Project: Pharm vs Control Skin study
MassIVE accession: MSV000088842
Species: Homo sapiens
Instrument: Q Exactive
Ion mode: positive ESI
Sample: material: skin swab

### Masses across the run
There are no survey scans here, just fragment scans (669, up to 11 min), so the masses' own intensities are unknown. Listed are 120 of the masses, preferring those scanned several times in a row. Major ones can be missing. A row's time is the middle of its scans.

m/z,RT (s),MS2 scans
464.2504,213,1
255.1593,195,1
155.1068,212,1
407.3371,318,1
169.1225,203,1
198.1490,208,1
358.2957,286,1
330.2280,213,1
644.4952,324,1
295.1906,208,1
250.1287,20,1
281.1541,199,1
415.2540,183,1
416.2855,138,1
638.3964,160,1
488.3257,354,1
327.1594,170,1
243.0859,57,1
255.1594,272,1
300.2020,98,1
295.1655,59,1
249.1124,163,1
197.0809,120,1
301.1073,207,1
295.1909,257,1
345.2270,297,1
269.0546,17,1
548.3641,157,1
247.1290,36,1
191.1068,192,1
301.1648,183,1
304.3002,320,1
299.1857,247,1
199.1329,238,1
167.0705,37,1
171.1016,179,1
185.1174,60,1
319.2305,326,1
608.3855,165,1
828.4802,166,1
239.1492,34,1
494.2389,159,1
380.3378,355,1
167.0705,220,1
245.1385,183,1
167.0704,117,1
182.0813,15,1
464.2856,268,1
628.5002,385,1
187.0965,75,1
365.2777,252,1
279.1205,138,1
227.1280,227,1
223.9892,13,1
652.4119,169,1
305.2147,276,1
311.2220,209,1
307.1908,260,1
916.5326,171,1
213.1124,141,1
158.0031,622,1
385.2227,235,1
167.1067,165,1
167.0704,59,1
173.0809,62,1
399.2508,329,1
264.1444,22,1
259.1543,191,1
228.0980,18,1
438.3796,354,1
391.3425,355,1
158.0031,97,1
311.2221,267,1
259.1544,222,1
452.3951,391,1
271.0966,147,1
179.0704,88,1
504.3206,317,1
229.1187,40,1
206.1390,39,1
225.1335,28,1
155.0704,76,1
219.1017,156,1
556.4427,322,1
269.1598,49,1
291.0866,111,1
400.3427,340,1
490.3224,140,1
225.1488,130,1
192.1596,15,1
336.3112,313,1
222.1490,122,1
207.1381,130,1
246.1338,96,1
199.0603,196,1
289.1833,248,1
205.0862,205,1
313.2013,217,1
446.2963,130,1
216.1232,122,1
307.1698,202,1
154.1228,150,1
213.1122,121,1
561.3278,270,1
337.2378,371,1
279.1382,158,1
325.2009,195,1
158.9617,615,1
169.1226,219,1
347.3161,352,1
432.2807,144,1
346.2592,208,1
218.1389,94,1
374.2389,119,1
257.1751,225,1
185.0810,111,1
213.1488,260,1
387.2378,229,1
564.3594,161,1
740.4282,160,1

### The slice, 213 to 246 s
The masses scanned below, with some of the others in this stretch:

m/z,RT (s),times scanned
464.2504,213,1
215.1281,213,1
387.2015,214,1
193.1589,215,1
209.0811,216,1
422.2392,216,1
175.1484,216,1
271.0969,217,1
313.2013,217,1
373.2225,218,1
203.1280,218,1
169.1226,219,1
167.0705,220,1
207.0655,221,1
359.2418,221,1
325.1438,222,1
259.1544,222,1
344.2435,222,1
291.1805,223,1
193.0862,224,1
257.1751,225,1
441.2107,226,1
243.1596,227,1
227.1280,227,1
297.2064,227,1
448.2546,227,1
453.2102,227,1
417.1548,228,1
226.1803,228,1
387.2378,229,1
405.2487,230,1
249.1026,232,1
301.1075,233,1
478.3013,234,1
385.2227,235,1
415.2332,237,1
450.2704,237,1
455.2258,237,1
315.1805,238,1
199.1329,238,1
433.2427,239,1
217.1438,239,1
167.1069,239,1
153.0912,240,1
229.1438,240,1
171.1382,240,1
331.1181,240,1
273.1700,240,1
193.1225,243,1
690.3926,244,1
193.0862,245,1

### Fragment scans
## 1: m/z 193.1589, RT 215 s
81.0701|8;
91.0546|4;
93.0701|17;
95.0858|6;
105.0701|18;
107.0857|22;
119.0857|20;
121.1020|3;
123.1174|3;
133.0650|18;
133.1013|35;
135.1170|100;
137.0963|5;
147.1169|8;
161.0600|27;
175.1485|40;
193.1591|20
Ion C13H21O+, likely [M+H]+ of C13H20O; structure open. (p = 0.79).
Peaks:
  193.1591 C13H21O+ precursor
  175.1485 C13H19+ (H2O lost)
  147.1169 C11H15+ (C2H6O lost)
  137.0963 C9H13O+ (C4H8 lost)
  135.1170 C10H15+ (C3H6O lost)
  133.1013 C10H13+ (C3H8O lost)
  119.0857 C9H11+ (C4H10O lost)
  107.0857 C8H11+ (C5H10O lost)
  105.0701 C8H9+ (C5H12O lost)
  95.0858 C7H11+ (C6H10O lost)
  93.0701 C7H9+
  91.0546 C7H7+
  81.0701 C6H9+
Structure candidates for C13H20O [M+H]+, most likely first:
  0.07 Ionone, CC(=O)C=CC1C(C)=CCCC1(C)C
  0.05 1-(3-methyl-6-prop-1-en-2-ylcyclohex-2-en-1-yl)propan-2-one, C=C(C)C1CCC(C)=CC1CC(C)=O
  0.04 pseudoionone, CC(=O)C=CC=C(C)CCC=C(C)C
  0.84 other

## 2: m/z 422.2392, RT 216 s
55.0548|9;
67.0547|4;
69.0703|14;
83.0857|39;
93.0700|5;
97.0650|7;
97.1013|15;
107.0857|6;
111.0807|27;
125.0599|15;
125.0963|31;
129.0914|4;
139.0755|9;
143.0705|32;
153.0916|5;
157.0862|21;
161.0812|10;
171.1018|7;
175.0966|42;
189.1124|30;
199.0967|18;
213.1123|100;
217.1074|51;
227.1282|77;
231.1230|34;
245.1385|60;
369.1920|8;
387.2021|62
Best ion formula, uncertain: C19H36NO9+.
Peaks:
  387.2021 C19H31O8+ (H2O + NH3 lost)
  369.1920 C19H29O7+ (2 H2O + NH3 lost)
  245.1385 C12H21O5+
  231.1230 C11H19O5+
  227.1282 C12H19O4+
  217.1074 C10H17O5+
  213.1123 C11H17O4+
  199.0967 C10H15O4+
  189.1124 C9H17O4+
  175.0966 C8H15O4+
  171.1018 C9H15O3+
  161.0812 C7H13O4+
  157.0862 C8H13O3+
  153.0916 C9H13O2+
  143.0705 C7H11O3+
  139.0755 C8H11O2+
  129.0914 C7H13O2+
  125.0963 C8H13O+
  125.0599 C7H9O2+
  111.0807 C7H11O+
  107.0857 C8H11+
  97.1013 C7H13+
  97.0650 C6H9O+
  93.0700 C7H9+
  83.0857 C6H11+
  69.0703 C5H9+
  55.0548 C4H7+

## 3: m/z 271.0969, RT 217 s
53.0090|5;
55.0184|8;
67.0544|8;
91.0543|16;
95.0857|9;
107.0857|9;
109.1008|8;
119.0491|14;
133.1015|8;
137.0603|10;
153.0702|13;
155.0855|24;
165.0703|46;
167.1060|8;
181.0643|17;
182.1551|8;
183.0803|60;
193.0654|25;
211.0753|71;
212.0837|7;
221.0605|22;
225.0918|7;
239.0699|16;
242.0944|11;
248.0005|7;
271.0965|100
Tentatively COc1cc(C=Cc2ccc(O)c(C=O)c2)ccc1O or a related isomer (C16H14O4, [M+H]+). (p = 0.50). Likely class: Stilbenes.
Peaks:
  271.0965 C16H15O4+ precursor
  242.0944 C15H14O3+•
  239.0699 C15H11O3+ (CH4O lost)
  225.0918 C15H13O2+ (CH2O2 lost)
  221.0605 C15H9O2+
  211.0753 C14H11O2+ (C2H4O2 lost)
  193.0654 C14H9O+ (C2H6O3 lost)
  183.0803 C13H11O+ (C3H4O3 lost)
  181.0643 C13H9O+ (C3H6O3 lost)
  165.0703 C13H9+
  155.0855 C12H11+
  153.0702 C12H9+
  137.0603 C8H9O2+
  119.0491 C8H7O+
  107.0857 C8H11+
  91.0543 C7H7+
  67.0544 C5H7+
  55.0184 C3H3O+
Structure candidates for C16H14O4 [M+H]+, most likely first:
  0.12 COc1cc(C=Cc2ccc(O)c(C=O)c2)ccc1O
  0.05 COc1cc(C=Cc2ccc(O)cc2)cc(C=O)c1O (in silico)
  0.83 other

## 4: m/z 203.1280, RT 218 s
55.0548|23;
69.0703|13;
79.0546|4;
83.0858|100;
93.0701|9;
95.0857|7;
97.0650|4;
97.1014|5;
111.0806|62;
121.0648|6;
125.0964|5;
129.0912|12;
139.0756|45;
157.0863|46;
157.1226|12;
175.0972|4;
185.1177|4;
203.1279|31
Tentatively 8-ethoxy-8-oxooctanoic acid, CCOC(=O)CCCCCCC(=O)O (C10H18O4, [M+H]+). (p = 0.69).
Peaks:
  203.1279 C10H19O4+ precursor
  185.1177 C10H17O3+ (H2O lost)
  157.1226 C9H17O2+ (CH2O2 lost)
  157.0863 C8H13O3+ (C2H6O lost)
  139.0756 C8H11O2+
  129.0912 C7H13O2+ (C3H6O2 lost)
  125.0964 C8H13O+ (C2H6O3 lost)
  121.0648 C8H9O+
  111.0806 C7H11O+ (C3H8O3 lost)
  97.1014 C7H13+
  97.0650 C6H9O+
  95.0857 C7H11+
  93.0701 C7H9+
  83.0858 C6H11+
  69.0703 C5H9+
  55.0548 C4H7+
Structure candidates for C10H18O4 [M+H]+, most likely first:
  0.69 8-ethoxy-8-oxooctanoic acid, CCOC(=O)CCCCCCC(=O)O
  0.04 Sebacic acid, O=C(O)CCCCCCCCC(=O)O
  0.27 other

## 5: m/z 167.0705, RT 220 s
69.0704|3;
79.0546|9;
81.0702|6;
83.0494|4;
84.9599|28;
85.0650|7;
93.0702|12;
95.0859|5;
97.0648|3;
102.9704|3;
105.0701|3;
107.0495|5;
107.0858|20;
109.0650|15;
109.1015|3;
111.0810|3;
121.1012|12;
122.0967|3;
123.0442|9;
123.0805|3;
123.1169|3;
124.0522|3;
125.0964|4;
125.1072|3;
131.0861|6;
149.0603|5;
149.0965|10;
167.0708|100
The ion is C9H11O3+. (p = 0.99).
Peaks:
  167.0708 C9H11O3+ precursor
  149.0603 C9H9O2+ (H2O lost)
  124.0522 C7H8O2+•
  123.0805 C8H11O+ (CO2 lost)
  123.0442 C7H7O2+ (C2H4O lost)
  111.0810 C7H11O+ (C2O2 lost)
  109.0650 C7H9O+ (C2H2O2 lost)
  107.0495 C7H7O+ (C2H4O2 lost)
  105.0701 C8H9+ (CH2O3 lost)
  97.0648 C6H9O+ (C3H2O2 lost)
  95.0859 C7H11+ (C2O3 lost)
  93.0702 C7H9+ (C2H2O3 lost)
  85.0650 C5H9O+ (C4H2O2 lost)
  83.0494 C5H7O+ (C4H4O2 lost)
  81.0702 C6H9+ (C3H2O3 lost)
  79.0546 C6H7+ (C3H4O3 lost)
  69.0704 C5H9+ (C4H2O3 lost)
Structure candidates, most likely first:
  0.06 COc1cc(CO)cc(OC)c1O as [M+H-H2O]+
  0.04 2,4-Dimethoxybenzaldehyde, COc1ccc(C=O)c(OC)c1 as [M+H]+
  0.90 other

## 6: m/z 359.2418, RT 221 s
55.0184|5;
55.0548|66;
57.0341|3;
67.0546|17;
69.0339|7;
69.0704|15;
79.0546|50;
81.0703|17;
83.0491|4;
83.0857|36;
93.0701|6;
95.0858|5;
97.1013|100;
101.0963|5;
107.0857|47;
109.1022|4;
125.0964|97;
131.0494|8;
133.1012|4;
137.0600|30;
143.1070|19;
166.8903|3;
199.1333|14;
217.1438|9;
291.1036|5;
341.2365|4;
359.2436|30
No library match. No confident formula. By mass alone: 143.1070 C8H15O2+, 137.0600 C8H9O2+, 125.0964 C8H13O+, 107.0857 C8H11+, 97.1013 C7H13+, 95.0858 C7H11+, 93.0701 C7H9+, 83.0857 C6H11+, 81.0703 C6H9+, 79.0546 C6H7+, 69.0704 C5H9+, 69.0339 C4H5O+, 67.0546 C5H7+.

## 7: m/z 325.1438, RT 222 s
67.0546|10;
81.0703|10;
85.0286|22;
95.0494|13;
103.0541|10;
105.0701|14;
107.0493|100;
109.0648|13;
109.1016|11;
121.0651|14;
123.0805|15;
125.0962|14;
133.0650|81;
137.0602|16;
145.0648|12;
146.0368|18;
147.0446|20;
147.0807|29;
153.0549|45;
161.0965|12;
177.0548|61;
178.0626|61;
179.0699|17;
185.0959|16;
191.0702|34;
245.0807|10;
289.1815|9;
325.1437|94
The ion is C20H21O4+. This scan alone may not settle the call. (p = 0.97).
Peaks:
  325.1437 C20H21O4+ precursor
  245.0807 C14H13O4+ (C6H8 lost)
  191.0702 C11H11O3+
  185.0959 C13H13O+
  179.0699 C10H11O3+
  178.0626 C10H10O3+•
  177.0548 C10H9O3+
  161.0965 C11H13O+
  153.0549 C8H9O3+
  147.0807 C10H11O+
  147.0446 C9H7O2+
  146.0368 C9H6O2+•
  145.0648 C10H9O+
  137.0602 C8H9O2+
  133.0650 C9H9O+
  125.0962 C8H13O+
  123.0805 C8H11O+
  121.0651 C8H9O+
  109.1016 C8H13+
  109.0648 C7H9O+
  107.0493 C7H7O+
  105.0701 C8H9+
  103.0541 C8H7+
  95.0494 C6H7O+
  85.0286 C4H5O2+
  81.0703 C6H9+
  67.0546 C5H7+

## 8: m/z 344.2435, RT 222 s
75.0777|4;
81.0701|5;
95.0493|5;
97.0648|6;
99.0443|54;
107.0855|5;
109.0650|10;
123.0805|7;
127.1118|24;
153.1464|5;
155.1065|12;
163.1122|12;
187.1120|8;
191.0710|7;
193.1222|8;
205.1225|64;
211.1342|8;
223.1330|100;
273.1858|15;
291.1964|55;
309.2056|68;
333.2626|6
Ion C18H34NO5+, likely [M+NH4]+ of C18H30O5; structure open. (p = 0.88).
Peaks:
  309.2056 C18H29O4+ (H2O + NH3 lost)
  291.1964 C18H27O3+ (2 H2O + NH3 lost)
  273.1858 C18H25O2+
  187.1120 C13H15O+
  163.1122 C11H15O+
  155.1065 C9H15O2+
  127.1118 C8H15O+
  123.0805 C8H11O+
  109.0650 C7H9O+
  107.0855 C8H11+
  99.0443 C5H7O2+
  97.0648 C6H9O+
  95.0493 C6H7O+
  81.0701 C6H9+

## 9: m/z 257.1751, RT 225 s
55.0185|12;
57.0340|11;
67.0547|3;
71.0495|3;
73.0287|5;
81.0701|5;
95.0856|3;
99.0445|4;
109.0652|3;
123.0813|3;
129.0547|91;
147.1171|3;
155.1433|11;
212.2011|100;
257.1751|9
Best ion formula, uncertain: C14H25O4+. This ion alone may not settle the call. (p = 0.51).
Peaks:
  257.1751 C14H25O4+ precursor
  155.1433 C10H19O+
  129.0547 C6H9O3+
  99.0445 C5H7O2+
  81.0701 C6H9+
  73.0287 C3H5O2+
  57.0340 C3H5O+
  55.0185 C3H3O+

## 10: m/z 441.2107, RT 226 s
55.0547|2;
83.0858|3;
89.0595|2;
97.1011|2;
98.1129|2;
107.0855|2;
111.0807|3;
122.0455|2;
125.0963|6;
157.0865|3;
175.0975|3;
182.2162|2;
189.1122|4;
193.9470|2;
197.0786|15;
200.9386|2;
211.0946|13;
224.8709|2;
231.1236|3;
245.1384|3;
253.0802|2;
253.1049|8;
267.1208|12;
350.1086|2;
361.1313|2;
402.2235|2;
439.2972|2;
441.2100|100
Best ion formula, uncertain: C20H34NaO9+.
Peaks:
  441.2100 C20H34NaO9+ precursor
  267.1208 C12H20NaO5+
  253.1049 C11H18NaO5+
  245.1384 C12H21O5+
  231.1236 C11H19O5+
  211.0946 C9H16NaO4+
  197.0786 C8H14NaO4+
  189.1122 C9H17O4+
  175.0975 C8H15O4+
  157.0865 C8H13O3+
  125.0963 C8H13O+
  111.0807 C7H11O+
  107.0855 C8H11+
  97.1011 C7H13+
  89.0595 C4H9O2+
  83.0858 C6H11+
  55.0547 C4H7+

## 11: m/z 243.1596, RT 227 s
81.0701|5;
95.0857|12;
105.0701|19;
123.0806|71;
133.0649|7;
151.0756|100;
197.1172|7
Ion C13H23O4+, likely [M+H]+ of C13H22O4; structure open. (p = 0.92).
Peaks:
  197.1172 C11H17O3+ (C2H6O lost)
  133.0649 C9H9O+
  123.0806 C8H11O+
  105.0701 C8H9+
  95.0857 C7H11+
  81.0701 C6H9+

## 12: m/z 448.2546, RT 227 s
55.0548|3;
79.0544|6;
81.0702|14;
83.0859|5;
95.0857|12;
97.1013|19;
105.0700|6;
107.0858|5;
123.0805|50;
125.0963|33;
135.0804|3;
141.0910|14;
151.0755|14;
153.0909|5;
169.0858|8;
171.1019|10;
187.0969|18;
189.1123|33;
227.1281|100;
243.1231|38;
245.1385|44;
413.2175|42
Best ion formula, uncertain: C21H38NO9+.
Peaks:
  413.2175 C21H33O8+ (H2O + NH3 lost)
  245.1385 C12H21O5+
  243.1231 C12H19O5+
  227.1281 C12H19O4+
  189.1123 C9H17O4+
  187.0969 C9H15O4+
  171.1019 C9H15O3+
  169.0858 C9H13O3+
  153.0909 C9H13O2+
  151.0755 C9H11O2+
  141.0910 C8H13O2+
  125.0963 C8H13O+
  123.0805 C8H11O+
  107.0858 C8H11+
  105.0700 C8H9+
  97.1013 C7H13+
  95.0857 C7H11+
  83.0859 C6H11+
  81.0702 C6H9+
  79.0544 C6H7+

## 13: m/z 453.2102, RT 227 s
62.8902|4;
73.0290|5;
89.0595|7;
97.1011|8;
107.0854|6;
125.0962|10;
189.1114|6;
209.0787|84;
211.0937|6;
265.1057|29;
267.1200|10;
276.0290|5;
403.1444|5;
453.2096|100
Ion C21H34NaO9+, likely [M+Na]+ of C21H34O9; structure open. (p = 0.74).
Peaks:
  453.2096 C21H34NaO9+ precursor
  267.1200 C12H20NaO5+
  265.1057 C12H18NaO5+
  211.0937 C9H16NaO4+
  209.0787 C9H14NaO4+
  189.1114 C9H17O4+
  125.0962 C8H13O+
  107.0854 C8H11+
  97.1011 C7H13+
  89.0595 C4H9O2+
  73.0290 C3H5O2+

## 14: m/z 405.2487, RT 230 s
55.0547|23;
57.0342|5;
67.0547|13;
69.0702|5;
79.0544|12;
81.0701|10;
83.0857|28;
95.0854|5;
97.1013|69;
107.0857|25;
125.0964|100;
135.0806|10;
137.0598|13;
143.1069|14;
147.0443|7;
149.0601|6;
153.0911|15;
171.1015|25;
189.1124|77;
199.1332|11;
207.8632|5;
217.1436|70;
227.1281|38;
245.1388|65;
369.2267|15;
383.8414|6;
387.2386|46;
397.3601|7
Best ion formula, uncertain: C20H37O8+.
Peaks:
  387.2386 C20H35O7+ (H2O lost)
  369.2267 C20H33O6+ (2 H2O lost)
  245.1388 C12H21O5+
  227.1281 C12H19O4+
  217.1436 C11H21O4+
  199.1332 C11H19O3+
  189.1124 C9H17O4+
  171.1015 C9H15O3+
  153.0911 C9H13O2+
  149.0601 C9H9O2+
  147.0443 C9H7O2+
  143.1069 C8H15O2+
  137.0598 C8H9O2+
  135.0806 C9H11O+
  125.0964 C8H13O+
  107.0857 C8H11+
  97.1013 C7H13+
  95.0854 C7H11+
  83.0857 C6H11+
  81.0701 C6H9+
  79.0544 C6H7+
  69.0702 C5H9+
  67.0547 C5H7+
  57.0342 C3H5O+
  55.0547 C4H7+

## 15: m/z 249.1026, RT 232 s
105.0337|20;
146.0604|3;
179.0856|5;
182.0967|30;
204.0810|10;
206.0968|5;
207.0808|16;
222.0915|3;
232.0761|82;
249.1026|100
Tentatively 2-cyano-3,3-diphenylprop-2-enamide, N#CC(C(N)=O)=C(c1ccccc1)c1ccccc1 (C16H12N2O, [M+H]+). (p = 0.52).
Peaks:
  249.1026 C16H13N2O+ precursor
  232.0761 C16H10NO+ (NH3 lost)
  207.0808 C15H11O+ (CH2N2 lost)
  206.0968 C15H12N+ (HNCO lost)
  204.0810 C15H10N+ (CH3NO lost)
  182.0967 C13H12N+ (C3HNO lost)
  179.0856 C14H11+ (C2H2N2O lost)
  105.0337 C7H5O+
Structure candidates for C16H12N2O [M+H]+, most likely first:
  0.52 2-cyano-3,3-diphenylprop-2-enamide, N#CC(C(N)=O)=C(c1ccccc1)c1ccccc1
  0.03 5-imino-3,4-diphenylpyrrol-2-one, N=C1NC(=O)C(c2ccccc2)=C1c1ccccc1
  0.45 other

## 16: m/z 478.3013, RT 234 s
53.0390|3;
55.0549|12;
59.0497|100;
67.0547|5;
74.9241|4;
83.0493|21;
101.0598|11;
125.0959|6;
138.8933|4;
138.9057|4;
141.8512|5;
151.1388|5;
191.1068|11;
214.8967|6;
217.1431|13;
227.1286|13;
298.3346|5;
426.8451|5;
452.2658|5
Best ion formula, uncertain: C23H44NO9+. (p = 0.52).
Peaks:
  227.1286 C12H19O4+
  217.1431 C11H21O4+
  191.1068 C12H15O2+
  125.0959 C8H13O+
  101.0598 C5H9O2+
  83.0493 C5H7O+
  67.0547 C5H7+
  59.0497 C3H7O+
  55.0549 C4H7+

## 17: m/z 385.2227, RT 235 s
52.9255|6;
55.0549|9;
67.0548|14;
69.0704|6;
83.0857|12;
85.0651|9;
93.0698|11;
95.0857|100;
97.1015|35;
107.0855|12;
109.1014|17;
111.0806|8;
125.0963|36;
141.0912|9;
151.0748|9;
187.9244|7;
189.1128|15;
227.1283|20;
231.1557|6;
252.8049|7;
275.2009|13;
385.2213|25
Ion C20H33O7+, likely [M+H]+ of C20H32O7; structure open. This scan alone may not settle the call. (p = 0.71).
Peaks:
  385.2213 C20H33O7+ precursor
  275.2009 C18H27O2+
  227.1283 C12H19O4+
  189.1128 C9H17O4+
  151.0748 C9H11O2+
  141.0912 C8H13O2+
  125.0963 C8H13O+
  111.0806 C7H11O+
  109.1014 C8H13+
  107.0855 C8H11+
  97.1015 C7H13+
  95.0857 C7H11+
  93.0698 C7H9+
  85.0651 C5H9O+
  83.0857 C6H11+
  69.0704 C5H9+
  67.0548 C5H7+
  55.0549 C4H7+

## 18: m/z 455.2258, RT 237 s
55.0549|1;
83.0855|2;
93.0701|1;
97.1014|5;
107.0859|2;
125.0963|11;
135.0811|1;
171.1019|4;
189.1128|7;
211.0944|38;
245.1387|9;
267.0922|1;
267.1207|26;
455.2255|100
Best ion formula, uncertain: C21H36NaO9+.
Peaks:
  455.2255 C21H36NaO9+ precursor
  267.1207 C12H20NaO5+
  245.1387 C12H21O5+
  211.0944 C9H16NaO4+
  189.1128 C9H17O4+
  171.1019 C9H15O3+
  125.0963 C8H13O+
  107.0859 C8H11+
  97.1014 C7H13+
  83.0855 C6H11+

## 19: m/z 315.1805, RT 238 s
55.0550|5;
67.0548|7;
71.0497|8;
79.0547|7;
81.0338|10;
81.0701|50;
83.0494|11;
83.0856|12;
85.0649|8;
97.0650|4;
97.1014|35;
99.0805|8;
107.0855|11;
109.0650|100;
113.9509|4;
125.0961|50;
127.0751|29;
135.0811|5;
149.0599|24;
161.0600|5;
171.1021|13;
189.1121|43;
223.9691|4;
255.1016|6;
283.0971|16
Ion C16H27O6+, likely [M+H]+ of C16H26O6; structure open. (p = 0.81).
Peaks:
  189.1121 C9H17O4+
  171.1021 C9H15O3+
  161.0600 C10H9O2+
  149.0599 C9H9O2+
  135.0811 C9H11O+
  127.0751 C7H11O2+
  125.0961 C8H13O+
  109.0650 C7H9O+
  107.0855 C8H11+
  99.0805 C6H11O+
  97.1014 C7H13+
  97.0650 C6H9O+
  85.0649 C5H9O+
  83.0856 C6H11+
  83.0494 C5H7O+
  81.0701 C6H9+
  81.0338 C5H5O+
  79.0547 C6H7+
  71.0497 C4H7O+
  67.0548 C5H7+
  55.0550 C4H7+

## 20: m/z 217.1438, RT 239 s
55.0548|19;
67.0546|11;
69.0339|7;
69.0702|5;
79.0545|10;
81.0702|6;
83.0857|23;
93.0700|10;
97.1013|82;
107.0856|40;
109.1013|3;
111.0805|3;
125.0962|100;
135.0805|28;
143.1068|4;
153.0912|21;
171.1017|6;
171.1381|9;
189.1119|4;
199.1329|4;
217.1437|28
Tentatively azelaic acid monoethyl ester, CCOC(=O)CCCCCCCC(=O)O or a related isomer (C11H20O4, [M+H]+). (p = 0.51).
Peaks:
  217.1437 C11H21O4+ precursor
  199.1329 C11H19O3+ (H2O lost)
  189.1119 C9H17O4+ (C2H4 lost)
  171.1381 C10H19O2+ (CH2O2 lost)
  171.1017 C9H15O3+ (C2H6O lost)
  153.0912 C9H13O2+
  143.1068 C8H15O2+ (C3H6O2 lost)
  135.0805 C9H11O+
  125.0962 C8H13O+ (C3H8O3 lost)
  107.0856 C8H11+
  97.1013 C7H13+
  93.0700 C7H9+
  83.0857 C6H11+
  81.0702 C6H9+
  79.0545 C6H7+
  69.0702 C5H9+
  69.0339 C4H5O+
  67.0546 C5H7+
  55.0548 C4H7+
Structure candidates for C11H20O4 [M+H]+, most likely first:
  0.47 azelaic acid monoethyl ester, CCOC(=O)CCCCCCCC(=O)O
  0.03 Undecanedioic acid, O=C(O)CCCCCCCCCC(=O)O
  0.50 other

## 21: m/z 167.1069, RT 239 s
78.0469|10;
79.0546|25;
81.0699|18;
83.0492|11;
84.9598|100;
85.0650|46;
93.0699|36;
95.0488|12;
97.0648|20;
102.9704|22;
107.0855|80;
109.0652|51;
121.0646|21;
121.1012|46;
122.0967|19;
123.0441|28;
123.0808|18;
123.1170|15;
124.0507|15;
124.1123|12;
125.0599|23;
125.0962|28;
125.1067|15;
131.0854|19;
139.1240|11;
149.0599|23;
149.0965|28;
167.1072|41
The ion is C10H15O2+. (p = 1.00).
Peaks:
  167.1072 C10H15O2+ precursor
  149.0965 C10H13O+ (H2O lost)
  131.0854 C10H11+ (2 H2O lost)
  125.0962 C8H13O+ (C2H2O lost)
  125.0599 C7H9O2+ (C3H6 lost)
  123.1170 C9H15+ (CO2 lost)
  123.0808 C8H11O+ (C2H4O lost)
  123.0441 C7H7O2+ (C3H8 lost)
  121.1012 C9H13+ (CH2O2 lost)
  121.0646 C8H9O+ (C2H6O lost)
  109.0652 C7H9O+ (C3H6O lost)
  107.0855 C8H11+ (C2H4O2 lost)
  97.0648 C6H9O+ (C4H6O lost)
  95.0488 C6H7O+ (C4H8O lost)
  93.0699 C7H9+ (C3H6O2 lost)
  85.0650 C5H9O+ (C5H6O lost)
  83.0492 C5H7O+ (C5H8O lost)
  81.0699 C6H9+ (C4H6O2 lost)
  79.0546 C6H7+ (C4H8O2 lost)
  78.0469 C6H6+•

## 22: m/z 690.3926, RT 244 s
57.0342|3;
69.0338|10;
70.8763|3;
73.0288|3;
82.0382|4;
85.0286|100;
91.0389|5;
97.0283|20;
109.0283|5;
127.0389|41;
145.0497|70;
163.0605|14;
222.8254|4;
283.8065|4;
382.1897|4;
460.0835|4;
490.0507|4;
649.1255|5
Tentatively CCCCCCCCCCCCOC1OC(CO)C(OC2OC(CO)C(OC3OC(CO)C(O)C(O)C3O)C(O)C2O)C(O)C1O or a related isomer (C30H56O16, [M+NH4]+). (p = 0.52).
Peaks:
  163.0605 C6H11O5+
  145.0497 C6H9O4+
  127.0389 C6H7O3+
  109.0283 C6H5O2+
  97.0283 C5H5O2+
  91.0389 C3H7O3+
  85.0286 C4H5O2+
  69.0338 C4H5O+
Structure candidates for C30H56O16 [M+NH4]+, most likely first:
  0.19 CCCCCCCCCCCCOC1OC(CO)C(OC2OC(CO)C(OC3OC(CO)C(O)C(O)C3O)C(O)C2O)C(O)C1O
  0.06 CCCCCCCCCCCCOC1OC(CO)C(O)C(OC2OC(CO)C(O)C(OC3OC(CO)C(O)C(O)C3O)C2O)C1O
  0.75 other

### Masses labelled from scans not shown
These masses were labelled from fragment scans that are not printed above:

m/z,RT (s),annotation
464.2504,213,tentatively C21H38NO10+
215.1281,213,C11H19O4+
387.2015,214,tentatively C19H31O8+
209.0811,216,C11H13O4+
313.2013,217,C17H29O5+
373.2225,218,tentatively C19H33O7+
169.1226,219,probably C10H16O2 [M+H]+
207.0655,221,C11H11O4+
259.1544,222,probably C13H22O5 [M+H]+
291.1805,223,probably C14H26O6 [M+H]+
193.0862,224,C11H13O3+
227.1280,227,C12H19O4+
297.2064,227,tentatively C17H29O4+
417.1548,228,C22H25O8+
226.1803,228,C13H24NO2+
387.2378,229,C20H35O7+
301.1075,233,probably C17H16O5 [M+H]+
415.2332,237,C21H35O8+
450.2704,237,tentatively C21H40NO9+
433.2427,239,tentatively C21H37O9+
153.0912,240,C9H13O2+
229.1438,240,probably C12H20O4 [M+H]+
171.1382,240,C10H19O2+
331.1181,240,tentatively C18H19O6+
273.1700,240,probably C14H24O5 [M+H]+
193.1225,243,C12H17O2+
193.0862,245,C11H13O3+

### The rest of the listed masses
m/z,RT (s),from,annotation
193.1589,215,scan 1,probably C13H20O [M+H]+
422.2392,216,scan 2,tentatively C19H36NO9+
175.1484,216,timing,probably [M+H-H2O]+ of the molecule that gives 193.1589 (C13H20O)
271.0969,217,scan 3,"tentatively COc1cc(C=Cc2ccc(O)c(C=O)c2)ccc1O or an isomer, C16H14O4 [M+H]+"
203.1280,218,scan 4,"tentatively 8-ethoxy-8-oxooctanoic acid, C10H18O4 [M+H]+"
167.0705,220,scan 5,C9H11O3+
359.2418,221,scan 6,unassigned
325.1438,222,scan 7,probably C20H21O4+
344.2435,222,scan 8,probably C18H30O5 [M+NH4]+
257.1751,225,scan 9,tentatively C14H25O4+
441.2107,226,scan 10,tentatively C20H34NaO9+
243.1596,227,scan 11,probably C13H22O4 [M+H]+
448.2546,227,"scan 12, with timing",probably [M+NH4]+ of the molecule that gives 453.2102 (C21H34O9)
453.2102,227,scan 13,probably C21H34O9 [M+Na]+
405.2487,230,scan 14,tentatively C20H37O8+
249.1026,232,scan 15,"tentatively 2-cyano-3,3-diphenylprop-2-enamide, C16H12N2O [M+H]+"
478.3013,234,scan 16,tentatively C23H44NO9+
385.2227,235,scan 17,probably C20H32O7 [M+H]+
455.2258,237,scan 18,tentatively C21H36NaO9+
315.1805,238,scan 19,probably C16H26O6 [M+H]+
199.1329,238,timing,probably [M+H-H2O]+ of the molecule that gives 217.1438 (tentatively azelaic acid monoethyl ester or an isomer)
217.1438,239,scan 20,"tentatively azelaic acid monoethyl ester or an isomer, C11H20O4 [M+H]+"
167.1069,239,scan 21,C10H15O2+
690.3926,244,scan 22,"tentatively CCCCCCCCCCCCOC1OC(CO)C(OC2OC(CO)C(OC3OC(CO)C(O)C(O)C3O)C(O)C2O)C(O)C1O or an isomer, C30H56O16 [M+NH4]+, usually a lab contaminant"

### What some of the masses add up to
- At 215 s, 2 masses probably come from one molecule, C13H20O: 193.1589 [M+H]+ and 175.1484 [M+H-H2O]+.
- At 227 s, 2 masses probably come from one molecule, C21H34O9: 453.2102 [M+Na]+ and 448.2546 [M+NH4]+.
- At 239 s, 2 masses probably come from one molecule, tentatively azelaic acid monoethyl ester or an isomer (C11H20O4): 217.1438 [M+H]+ and 199.1329 [M+H-H2O]+.